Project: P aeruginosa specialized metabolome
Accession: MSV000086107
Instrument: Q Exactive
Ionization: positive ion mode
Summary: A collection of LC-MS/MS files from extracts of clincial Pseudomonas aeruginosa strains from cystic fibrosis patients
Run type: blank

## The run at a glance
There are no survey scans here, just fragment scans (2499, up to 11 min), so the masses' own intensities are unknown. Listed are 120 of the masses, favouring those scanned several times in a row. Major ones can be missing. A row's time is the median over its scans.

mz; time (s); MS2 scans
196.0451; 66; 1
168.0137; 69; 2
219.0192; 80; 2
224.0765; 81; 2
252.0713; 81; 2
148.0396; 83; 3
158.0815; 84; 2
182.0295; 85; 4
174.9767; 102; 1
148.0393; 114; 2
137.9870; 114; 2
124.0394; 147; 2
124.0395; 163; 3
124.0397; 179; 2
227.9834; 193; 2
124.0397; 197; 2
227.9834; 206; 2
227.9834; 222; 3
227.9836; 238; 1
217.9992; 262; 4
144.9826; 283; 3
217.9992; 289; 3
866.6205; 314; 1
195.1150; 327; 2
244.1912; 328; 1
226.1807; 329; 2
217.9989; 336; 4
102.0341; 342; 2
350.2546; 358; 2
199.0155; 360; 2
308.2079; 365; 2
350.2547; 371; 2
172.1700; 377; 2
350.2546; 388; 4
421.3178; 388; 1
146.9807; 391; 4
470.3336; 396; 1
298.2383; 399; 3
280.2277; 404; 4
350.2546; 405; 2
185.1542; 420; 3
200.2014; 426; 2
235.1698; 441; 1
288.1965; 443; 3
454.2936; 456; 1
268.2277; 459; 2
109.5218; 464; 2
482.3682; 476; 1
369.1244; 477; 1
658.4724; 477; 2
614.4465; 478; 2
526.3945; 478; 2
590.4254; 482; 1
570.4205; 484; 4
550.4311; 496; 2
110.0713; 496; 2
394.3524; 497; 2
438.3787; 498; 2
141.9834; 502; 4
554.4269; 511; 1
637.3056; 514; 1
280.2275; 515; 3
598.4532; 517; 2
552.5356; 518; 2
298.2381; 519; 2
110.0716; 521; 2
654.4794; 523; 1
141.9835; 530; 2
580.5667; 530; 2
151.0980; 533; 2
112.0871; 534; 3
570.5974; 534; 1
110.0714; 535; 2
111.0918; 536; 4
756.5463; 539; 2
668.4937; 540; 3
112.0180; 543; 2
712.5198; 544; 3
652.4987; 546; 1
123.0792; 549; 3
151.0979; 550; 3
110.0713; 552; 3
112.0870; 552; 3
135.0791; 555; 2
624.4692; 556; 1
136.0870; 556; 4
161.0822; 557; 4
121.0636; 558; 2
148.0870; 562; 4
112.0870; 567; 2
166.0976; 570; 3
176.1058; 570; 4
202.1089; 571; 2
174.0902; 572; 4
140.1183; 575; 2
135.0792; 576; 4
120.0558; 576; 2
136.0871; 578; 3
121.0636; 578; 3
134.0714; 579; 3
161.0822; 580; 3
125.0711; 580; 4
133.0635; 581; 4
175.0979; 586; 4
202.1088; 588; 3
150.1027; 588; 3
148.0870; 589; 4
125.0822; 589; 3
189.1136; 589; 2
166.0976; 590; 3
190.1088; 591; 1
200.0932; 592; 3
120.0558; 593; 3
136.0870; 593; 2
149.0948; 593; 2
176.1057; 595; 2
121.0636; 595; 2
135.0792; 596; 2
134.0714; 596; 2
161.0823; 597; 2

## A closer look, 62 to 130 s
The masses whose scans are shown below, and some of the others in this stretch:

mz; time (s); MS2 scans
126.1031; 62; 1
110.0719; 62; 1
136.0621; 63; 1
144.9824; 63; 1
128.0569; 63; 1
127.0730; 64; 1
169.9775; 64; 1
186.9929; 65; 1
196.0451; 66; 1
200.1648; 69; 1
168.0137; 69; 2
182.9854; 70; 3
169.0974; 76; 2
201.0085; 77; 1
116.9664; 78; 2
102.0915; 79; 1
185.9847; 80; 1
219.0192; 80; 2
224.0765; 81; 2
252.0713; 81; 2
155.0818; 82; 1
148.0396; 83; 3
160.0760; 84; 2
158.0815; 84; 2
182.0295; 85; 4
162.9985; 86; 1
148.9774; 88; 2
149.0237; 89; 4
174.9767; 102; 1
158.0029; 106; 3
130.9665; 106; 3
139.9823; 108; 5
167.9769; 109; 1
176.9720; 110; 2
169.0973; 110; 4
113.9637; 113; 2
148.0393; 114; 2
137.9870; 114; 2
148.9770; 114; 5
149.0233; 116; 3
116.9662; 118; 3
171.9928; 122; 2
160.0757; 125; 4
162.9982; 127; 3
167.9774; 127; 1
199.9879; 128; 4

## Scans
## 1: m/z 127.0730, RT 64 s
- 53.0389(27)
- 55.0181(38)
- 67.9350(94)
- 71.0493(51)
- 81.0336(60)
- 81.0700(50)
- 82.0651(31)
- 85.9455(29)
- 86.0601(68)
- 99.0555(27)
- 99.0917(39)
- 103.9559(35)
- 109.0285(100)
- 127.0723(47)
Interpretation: By mass alone: 99.0555 C4H7N2O+, 86.0601 C4H8NO+, 82.0651 C5H8N+, 55.0181 C3H3O+, 53.0389 C4H5+. No formula scored well. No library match.

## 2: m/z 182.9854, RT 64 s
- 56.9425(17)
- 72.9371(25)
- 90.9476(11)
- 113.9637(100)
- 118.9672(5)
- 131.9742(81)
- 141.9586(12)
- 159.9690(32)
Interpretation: Reads as inorganic or metal-containing ion.

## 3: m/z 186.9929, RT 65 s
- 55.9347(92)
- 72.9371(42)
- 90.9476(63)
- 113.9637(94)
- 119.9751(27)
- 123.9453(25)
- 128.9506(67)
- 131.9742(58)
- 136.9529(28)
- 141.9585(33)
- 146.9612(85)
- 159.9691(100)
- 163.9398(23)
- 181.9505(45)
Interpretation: Reads as inorganic or metal-containing ion.

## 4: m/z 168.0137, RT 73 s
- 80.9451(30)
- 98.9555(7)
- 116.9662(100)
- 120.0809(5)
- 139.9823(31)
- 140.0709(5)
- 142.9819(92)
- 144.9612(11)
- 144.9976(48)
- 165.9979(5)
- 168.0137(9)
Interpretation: Reads as inorganic or metal-containing ion.

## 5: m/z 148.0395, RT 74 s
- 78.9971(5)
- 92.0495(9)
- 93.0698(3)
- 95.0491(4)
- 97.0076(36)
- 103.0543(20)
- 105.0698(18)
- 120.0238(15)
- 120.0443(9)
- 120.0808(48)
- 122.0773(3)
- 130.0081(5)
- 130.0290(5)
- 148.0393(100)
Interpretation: Ion formula C8H6NO2+; adduct and structure open.

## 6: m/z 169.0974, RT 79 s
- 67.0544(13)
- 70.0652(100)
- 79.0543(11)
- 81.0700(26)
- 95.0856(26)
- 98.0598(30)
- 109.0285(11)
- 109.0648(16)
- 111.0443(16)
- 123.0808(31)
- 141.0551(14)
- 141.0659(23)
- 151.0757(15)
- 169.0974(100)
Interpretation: [M+H]+ of C8H12N2O2; best candidate, uncertain: Cyclo(-Ala-Pro), CC1N=C(O)C2CCCN2C1=O.
Chance of each structure for C8H12N2O2 [M+H]+:
  0.63 Cyclo(-Ala-Pro), CC1N=C(O)C2CCCN2C1=O
  0.08 CCN1C(=O)C2CCCN2C1=O
  0.04 3-ethyl-1-prop-2-enylimidazolidine-2,4-dione, C=CCN1CC(=O)N(CC)C1=O
  0.25 none of these
Fragment ions:
  67.0544 C5H7+
  70.0652 C4H8N+ loss of C4H5NO2
  79.0543 C6H7+ loss of C2H6N2O2
  81.0700 C6H9+ loss of C2H4N2O2
  95.0856 C7H11+ loss of CH2N2O2
  98.0598 C5H8NO+ loss of C3H5NO
  109.0285 C6H5O2+ loss of C2H8N2
  109.0648 C7H9O+ loss of CH4N2O
  111.0443 C6H7O2+ loss of C2H6N2
  141.0659 C6H9N2O2+ loss of C2H4
  169.0974 C8H13N2O2+ (precursor)

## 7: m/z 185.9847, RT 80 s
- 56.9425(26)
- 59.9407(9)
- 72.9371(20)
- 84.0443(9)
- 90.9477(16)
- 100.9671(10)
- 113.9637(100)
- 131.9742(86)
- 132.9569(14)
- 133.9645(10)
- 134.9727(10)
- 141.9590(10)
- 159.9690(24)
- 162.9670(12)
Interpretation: Reads as inorganic or metal-containing ion.

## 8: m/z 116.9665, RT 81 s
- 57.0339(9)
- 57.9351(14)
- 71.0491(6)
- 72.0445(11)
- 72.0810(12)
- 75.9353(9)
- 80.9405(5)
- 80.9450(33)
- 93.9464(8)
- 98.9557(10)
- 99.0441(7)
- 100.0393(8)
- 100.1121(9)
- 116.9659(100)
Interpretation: Neutral losses: H2O to 98.9557, 2 H2O to 80.9450. No formula scored well. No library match.

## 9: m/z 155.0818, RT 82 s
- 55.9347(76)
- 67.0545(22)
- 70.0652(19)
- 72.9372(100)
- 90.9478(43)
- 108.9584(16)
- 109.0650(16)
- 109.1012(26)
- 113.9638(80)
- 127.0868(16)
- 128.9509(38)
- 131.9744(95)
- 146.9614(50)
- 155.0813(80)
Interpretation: Ion formula C7H11N2O2+; adduct and structure open. Much of the strong signal is not assigned to this ion.

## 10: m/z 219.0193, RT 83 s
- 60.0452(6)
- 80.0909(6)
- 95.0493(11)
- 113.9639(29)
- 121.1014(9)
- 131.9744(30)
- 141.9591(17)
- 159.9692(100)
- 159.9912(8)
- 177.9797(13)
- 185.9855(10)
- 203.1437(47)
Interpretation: Reads as inorganic or metal-containing ion.

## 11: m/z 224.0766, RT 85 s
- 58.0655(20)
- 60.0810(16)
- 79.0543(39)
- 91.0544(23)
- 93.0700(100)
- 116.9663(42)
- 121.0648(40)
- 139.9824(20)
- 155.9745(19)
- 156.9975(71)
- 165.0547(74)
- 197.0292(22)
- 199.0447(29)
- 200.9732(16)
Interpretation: By mass alone: 60.0810 C3H10N+, 58.0655 C3H8N+. No formula scored well. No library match.

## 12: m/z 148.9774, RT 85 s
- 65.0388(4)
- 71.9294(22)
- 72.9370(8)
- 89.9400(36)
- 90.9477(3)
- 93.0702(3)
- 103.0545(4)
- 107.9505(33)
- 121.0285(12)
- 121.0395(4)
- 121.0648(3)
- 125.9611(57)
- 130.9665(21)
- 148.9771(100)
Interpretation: Reads as inorganic or metal-containing ion.

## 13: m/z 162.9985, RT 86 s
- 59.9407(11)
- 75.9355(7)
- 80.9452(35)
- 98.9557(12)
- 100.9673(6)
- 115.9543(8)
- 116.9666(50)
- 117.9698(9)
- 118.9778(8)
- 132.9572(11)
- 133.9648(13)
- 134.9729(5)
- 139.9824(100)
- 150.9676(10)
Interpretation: Reads as inorganic or metal-containing ion. A better scan would help confirm this.

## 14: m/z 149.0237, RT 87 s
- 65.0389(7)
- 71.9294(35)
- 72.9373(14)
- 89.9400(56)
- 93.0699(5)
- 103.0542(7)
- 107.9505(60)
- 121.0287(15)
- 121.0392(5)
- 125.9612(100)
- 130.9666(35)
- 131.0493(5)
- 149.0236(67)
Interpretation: Reads as inorganic or metal-containing ion.

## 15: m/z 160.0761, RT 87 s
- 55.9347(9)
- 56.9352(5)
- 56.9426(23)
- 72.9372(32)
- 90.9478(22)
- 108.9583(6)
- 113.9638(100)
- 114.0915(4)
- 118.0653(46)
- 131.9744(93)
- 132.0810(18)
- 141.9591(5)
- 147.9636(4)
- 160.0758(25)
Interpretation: Likely Indole-3-acetaldehyde, O=CCc1c[nH]c2ccccc12 (C10H9NO, [M+H]+). Much of the strong signal is not assigned to this ion.

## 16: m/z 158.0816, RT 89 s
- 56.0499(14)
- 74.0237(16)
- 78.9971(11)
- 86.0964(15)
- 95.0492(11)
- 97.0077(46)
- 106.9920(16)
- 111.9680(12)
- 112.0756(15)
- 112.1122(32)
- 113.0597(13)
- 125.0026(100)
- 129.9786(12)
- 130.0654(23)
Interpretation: Ion formula probably C7H12NO3+. Much of the strong signal is not assigned to this ion.

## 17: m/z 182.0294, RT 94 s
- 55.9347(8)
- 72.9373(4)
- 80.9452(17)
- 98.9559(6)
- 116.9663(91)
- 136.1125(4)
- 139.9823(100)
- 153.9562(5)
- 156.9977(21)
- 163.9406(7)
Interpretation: Reads as inorganic or metal-containing ion.

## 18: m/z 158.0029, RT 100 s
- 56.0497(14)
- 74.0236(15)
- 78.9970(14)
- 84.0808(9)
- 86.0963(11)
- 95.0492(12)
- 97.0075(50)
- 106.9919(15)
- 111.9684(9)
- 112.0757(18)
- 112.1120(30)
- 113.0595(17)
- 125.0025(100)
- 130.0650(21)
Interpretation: No formula scored well. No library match.

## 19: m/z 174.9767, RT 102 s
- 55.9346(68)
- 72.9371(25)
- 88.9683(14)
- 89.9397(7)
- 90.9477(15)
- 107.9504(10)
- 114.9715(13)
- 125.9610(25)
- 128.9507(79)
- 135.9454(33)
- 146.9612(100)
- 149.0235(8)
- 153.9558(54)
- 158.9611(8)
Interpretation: Reads as inorganic or metal-containing ion.

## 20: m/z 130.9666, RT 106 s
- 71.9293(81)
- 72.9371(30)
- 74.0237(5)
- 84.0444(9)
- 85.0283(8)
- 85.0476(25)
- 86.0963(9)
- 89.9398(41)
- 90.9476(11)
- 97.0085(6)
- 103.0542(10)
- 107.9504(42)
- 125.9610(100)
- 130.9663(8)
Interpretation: Reads as inorganic or metal-containing ion.

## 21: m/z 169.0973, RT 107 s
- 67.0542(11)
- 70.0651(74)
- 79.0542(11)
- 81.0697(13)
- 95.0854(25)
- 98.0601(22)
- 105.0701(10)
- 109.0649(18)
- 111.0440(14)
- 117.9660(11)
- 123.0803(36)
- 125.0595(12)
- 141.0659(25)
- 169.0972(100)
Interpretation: [M+H]+ of C8H12N2O2; best candidate, uncertain: Cyclo(-Ala-Pro), CC1N=C(O)C2CCCN2C1=O.
Chance of each structure for C8H12N2O2 [M+H]+:
  0.63 Cyclo(-Ala-Pro), CC1N=C(O)C2CCCN2C1=O
  0.08 CCN1C(=O)C2CCCN2C1=O
  0.04 3,6-diethyl-5H-pyrimidine-2,4-dione, CCC1=NC(=O)N(CC)C(=O)C1
  0.25 none of these
Fragment ions:
  67.0542 C5H7+
  70.0651 C4H8N+ loss of C4H5NO2
  79.0542 C6H7+ loss of C2H6N2O2
  81.0697 C6H9+ loss of C2H4N2O2
  95.0854 C7H11+ loss of CH2N2O2
  98.0601 C5H8NO+ loss of C3H5NO
  109.0649 C7H9O+ loss of CH4N2O
  111.0440 C6H7O2+ loss of C2H6N2
  125.0595 C7H9O2+ loss of CH4N2
  141.0659 C6H9N2O2+ loss of C2H4
  169.0972 C8H13N2O2+ (precursor)

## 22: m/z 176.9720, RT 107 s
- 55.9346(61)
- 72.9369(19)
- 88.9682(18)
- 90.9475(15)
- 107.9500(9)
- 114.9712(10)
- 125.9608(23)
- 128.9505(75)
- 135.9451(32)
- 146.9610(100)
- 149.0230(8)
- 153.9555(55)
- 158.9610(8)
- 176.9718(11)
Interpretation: Reads as inorganic or metal-containing ion.

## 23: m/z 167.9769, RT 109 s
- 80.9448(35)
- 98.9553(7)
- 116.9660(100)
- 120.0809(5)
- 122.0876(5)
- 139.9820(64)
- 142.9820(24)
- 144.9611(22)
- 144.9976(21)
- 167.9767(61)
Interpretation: Reads as inorganic or metal-containing ion.

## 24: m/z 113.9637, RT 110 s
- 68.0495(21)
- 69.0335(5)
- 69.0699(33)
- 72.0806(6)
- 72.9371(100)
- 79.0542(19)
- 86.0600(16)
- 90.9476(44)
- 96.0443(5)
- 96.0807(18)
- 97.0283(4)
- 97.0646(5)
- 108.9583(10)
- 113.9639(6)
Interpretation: Likely iron adduct ion: FeC2H4NO+.

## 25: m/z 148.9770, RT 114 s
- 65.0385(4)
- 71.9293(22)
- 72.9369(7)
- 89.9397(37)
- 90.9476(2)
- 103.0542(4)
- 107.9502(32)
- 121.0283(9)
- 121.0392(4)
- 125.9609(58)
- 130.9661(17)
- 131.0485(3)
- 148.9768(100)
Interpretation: Reads as inorganic or metal-containing ion.

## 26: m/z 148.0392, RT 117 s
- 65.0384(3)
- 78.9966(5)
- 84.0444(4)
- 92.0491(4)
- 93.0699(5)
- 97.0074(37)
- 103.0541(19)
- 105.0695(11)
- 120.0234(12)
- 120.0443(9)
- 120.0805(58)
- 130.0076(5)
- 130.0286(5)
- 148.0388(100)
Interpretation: Ion formula C8H6NO2+; adduct and structure open.

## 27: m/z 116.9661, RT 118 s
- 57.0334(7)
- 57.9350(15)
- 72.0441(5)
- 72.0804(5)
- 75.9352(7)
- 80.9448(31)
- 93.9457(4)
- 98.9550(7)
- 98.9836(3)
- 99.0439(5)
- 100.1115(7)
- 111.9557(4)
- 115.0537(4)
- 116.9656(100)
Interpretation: Neutral losses: H2O to 98.9550, 2 H2O to 80.9448. No formula scored well. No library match.

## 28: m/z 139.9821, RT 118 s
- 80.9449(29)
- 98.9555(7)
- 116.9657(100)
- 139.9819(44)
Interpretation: Reads as inorganic or metal-containing ion.

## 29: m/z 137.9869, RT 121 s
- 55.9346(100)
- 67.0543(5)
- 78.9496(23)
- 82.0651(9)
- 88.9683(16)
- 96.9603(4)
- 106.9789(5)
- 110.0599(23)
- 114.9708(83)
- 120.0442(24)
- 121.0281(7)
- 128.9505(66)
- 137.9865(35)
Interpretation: Likely iron adduct ion: FeC4H6N2+.

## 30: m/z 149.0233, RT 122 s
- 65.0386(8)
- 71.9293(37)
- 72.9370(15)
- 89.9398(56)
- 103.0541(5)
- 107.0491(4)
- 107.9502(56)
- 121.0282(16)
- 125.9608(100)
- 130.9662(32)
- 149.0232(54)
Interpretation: Reads as inorganic or metal-containing ion.

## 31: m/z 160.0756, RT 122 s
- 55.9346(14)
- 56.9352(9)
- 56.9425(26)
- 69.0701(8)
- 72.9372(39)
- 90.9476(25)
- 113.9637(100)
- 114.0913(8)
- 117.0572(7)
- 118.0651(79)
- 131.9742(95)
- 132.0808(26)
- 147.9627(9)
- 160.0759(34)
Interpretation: Likely Indole-3-acetaldehyde, O=CCc1c[nH]c2ccccc12 (C10H9NO, [M+H]+). Much of the strong signal is not assigned to this ion.

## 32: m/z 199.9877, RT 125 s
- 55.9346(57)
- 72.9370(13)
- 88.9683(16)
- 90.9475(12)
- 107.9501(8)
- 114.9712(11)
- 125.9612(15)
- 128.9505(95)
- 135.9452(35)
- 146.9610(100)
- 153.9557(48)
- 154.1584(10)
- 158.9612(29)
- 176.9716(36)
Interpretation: Reads as inorganic or metal-containing ion.

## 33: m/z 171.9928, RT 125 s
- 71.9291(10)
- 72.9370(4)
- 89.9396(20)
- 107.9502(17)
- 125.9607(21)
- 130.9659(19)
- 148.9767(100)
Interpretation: Reads as inorganic or metal-containing ion.

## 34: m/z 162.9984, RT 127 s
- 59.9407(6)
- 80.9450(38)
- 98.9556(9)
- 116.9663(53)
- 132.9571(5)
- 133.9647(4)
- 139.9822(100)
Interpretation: Reads as inorganic or metal-containing ion.

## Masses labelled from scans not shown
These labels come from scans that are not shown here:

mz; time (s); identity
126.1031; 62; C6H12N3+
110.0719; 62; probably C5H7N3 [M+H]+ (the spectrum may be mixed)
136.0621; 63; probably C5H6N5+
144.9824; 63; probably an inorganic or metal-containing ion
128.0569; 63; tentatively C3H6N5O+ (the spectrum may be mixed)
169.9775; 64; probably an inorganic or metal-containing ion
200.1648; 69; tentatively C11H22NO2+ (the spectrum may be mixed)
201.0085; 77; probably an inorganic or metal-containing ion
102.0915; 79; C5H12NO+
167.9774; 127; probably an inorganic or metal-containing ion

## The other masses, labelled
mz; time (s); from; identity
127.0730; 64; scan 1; unknown
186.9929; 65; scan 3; probably an inorganic or metal-containing ion
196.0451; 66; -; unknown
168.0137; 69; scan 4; probably an inorganic or metal-containing ion
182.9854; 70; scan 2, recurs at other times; probably an inorganic or metal-containing ion (perhaps background, or a peak's tail)
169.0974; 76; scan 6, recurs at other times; tentatively Cyclo(-Ala-Pro), C8H12N2O2 [M+H]+ (perhaps background, or a peak's tail)
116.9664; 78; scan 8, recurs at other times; unknown (perhaps background, or a peak's tail)
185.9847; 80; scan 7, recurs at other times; probably an inorganic or metal-containing ion (perhaps background, or a peak's tail)
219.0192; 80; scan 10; probably an inorganic or metal-containing ion
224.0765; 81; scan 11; unknown
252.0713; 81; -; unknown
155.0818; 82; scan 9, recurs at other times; probably C7H11N2O2+ (the spectrum may be mixed) (perhaps background, or a peak's tail)
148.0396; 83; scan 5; probably C8H6NO2+
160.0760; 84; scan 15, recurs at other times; likely Indole-3-acetaldehyde, C10H9NO [M+H]+ (the spectrum may be mixed) (perhaps background, or a peak's tail)
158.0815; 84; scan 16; tentatively C7H12NO3+ (the spectrum may be mixed)
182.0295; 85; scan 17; probably an inorganic or metal-containing ion
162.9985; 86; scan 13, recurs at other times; probably an inorganic or metal-containing ion (perhaps background, or a peak's tail)
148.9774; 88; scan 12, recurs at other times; probably an inorganic or metal-containing ion (perhaps background, or a peak's tail)
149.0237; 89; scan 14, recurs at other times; probably an inorganic or metal-containing ion (perhaps background, or a peak's tail)
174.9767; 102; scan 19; probably an inorganic or metal-containing ion
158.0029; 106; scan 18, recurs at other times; unknown (perhaps background, or a peak's tail)
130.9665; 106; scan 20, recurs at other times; probably an inorganic or metal-containing ion (perhaps background, or a peak's tail)
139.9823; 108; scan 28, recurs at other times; probably an inorganic or metal-containing ion (perhaps background, or a peak's tail)
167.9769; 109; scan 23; probably an inorganic or metal-containing ion
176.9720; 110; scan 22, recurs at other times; probably an inorganic or metal-containing ion (perhaps background, or a peak's tail)
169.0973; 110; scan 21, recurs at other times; tentatively Cyclo(-Ala-Pro), C8H12N2O2 [M+H]+ (perhaps background, or a peak's tail)
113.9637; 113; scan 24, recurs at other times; probably an iron adduct ion (perhaps background, or a peak's tail)
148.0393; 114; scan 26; probably C8H6NO2+
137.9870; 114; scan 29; probably an iron adduct ion
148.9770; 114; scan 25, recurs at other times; probably an inorganic or metal-containing ion (perhaps background, or a peak's tail)
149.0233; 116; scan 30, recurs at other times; probably an inorganic or metal-containing ion (perhaps background, or a peak's tail)
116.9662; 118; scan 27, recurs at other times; unknown (perhaps background, or a peak's tail)
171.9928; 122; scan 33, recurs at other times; probably an inorganic or metal-containing ion (perhaps background, or a peak's tail)
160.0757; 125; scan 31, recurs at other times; likely Indole-3-acetaldehyde, C10H9NO [M+H]+ (the spectrum may be mixed) (perhaps background, or a peak's tail)
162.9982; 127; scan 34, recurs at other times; probably an inorganic or metal-containing ion (perhaps background, or a peak's tail)
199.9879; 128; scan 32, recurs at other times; probably an inorganic or metal-containing ion (perhaps background, or a peak's tail)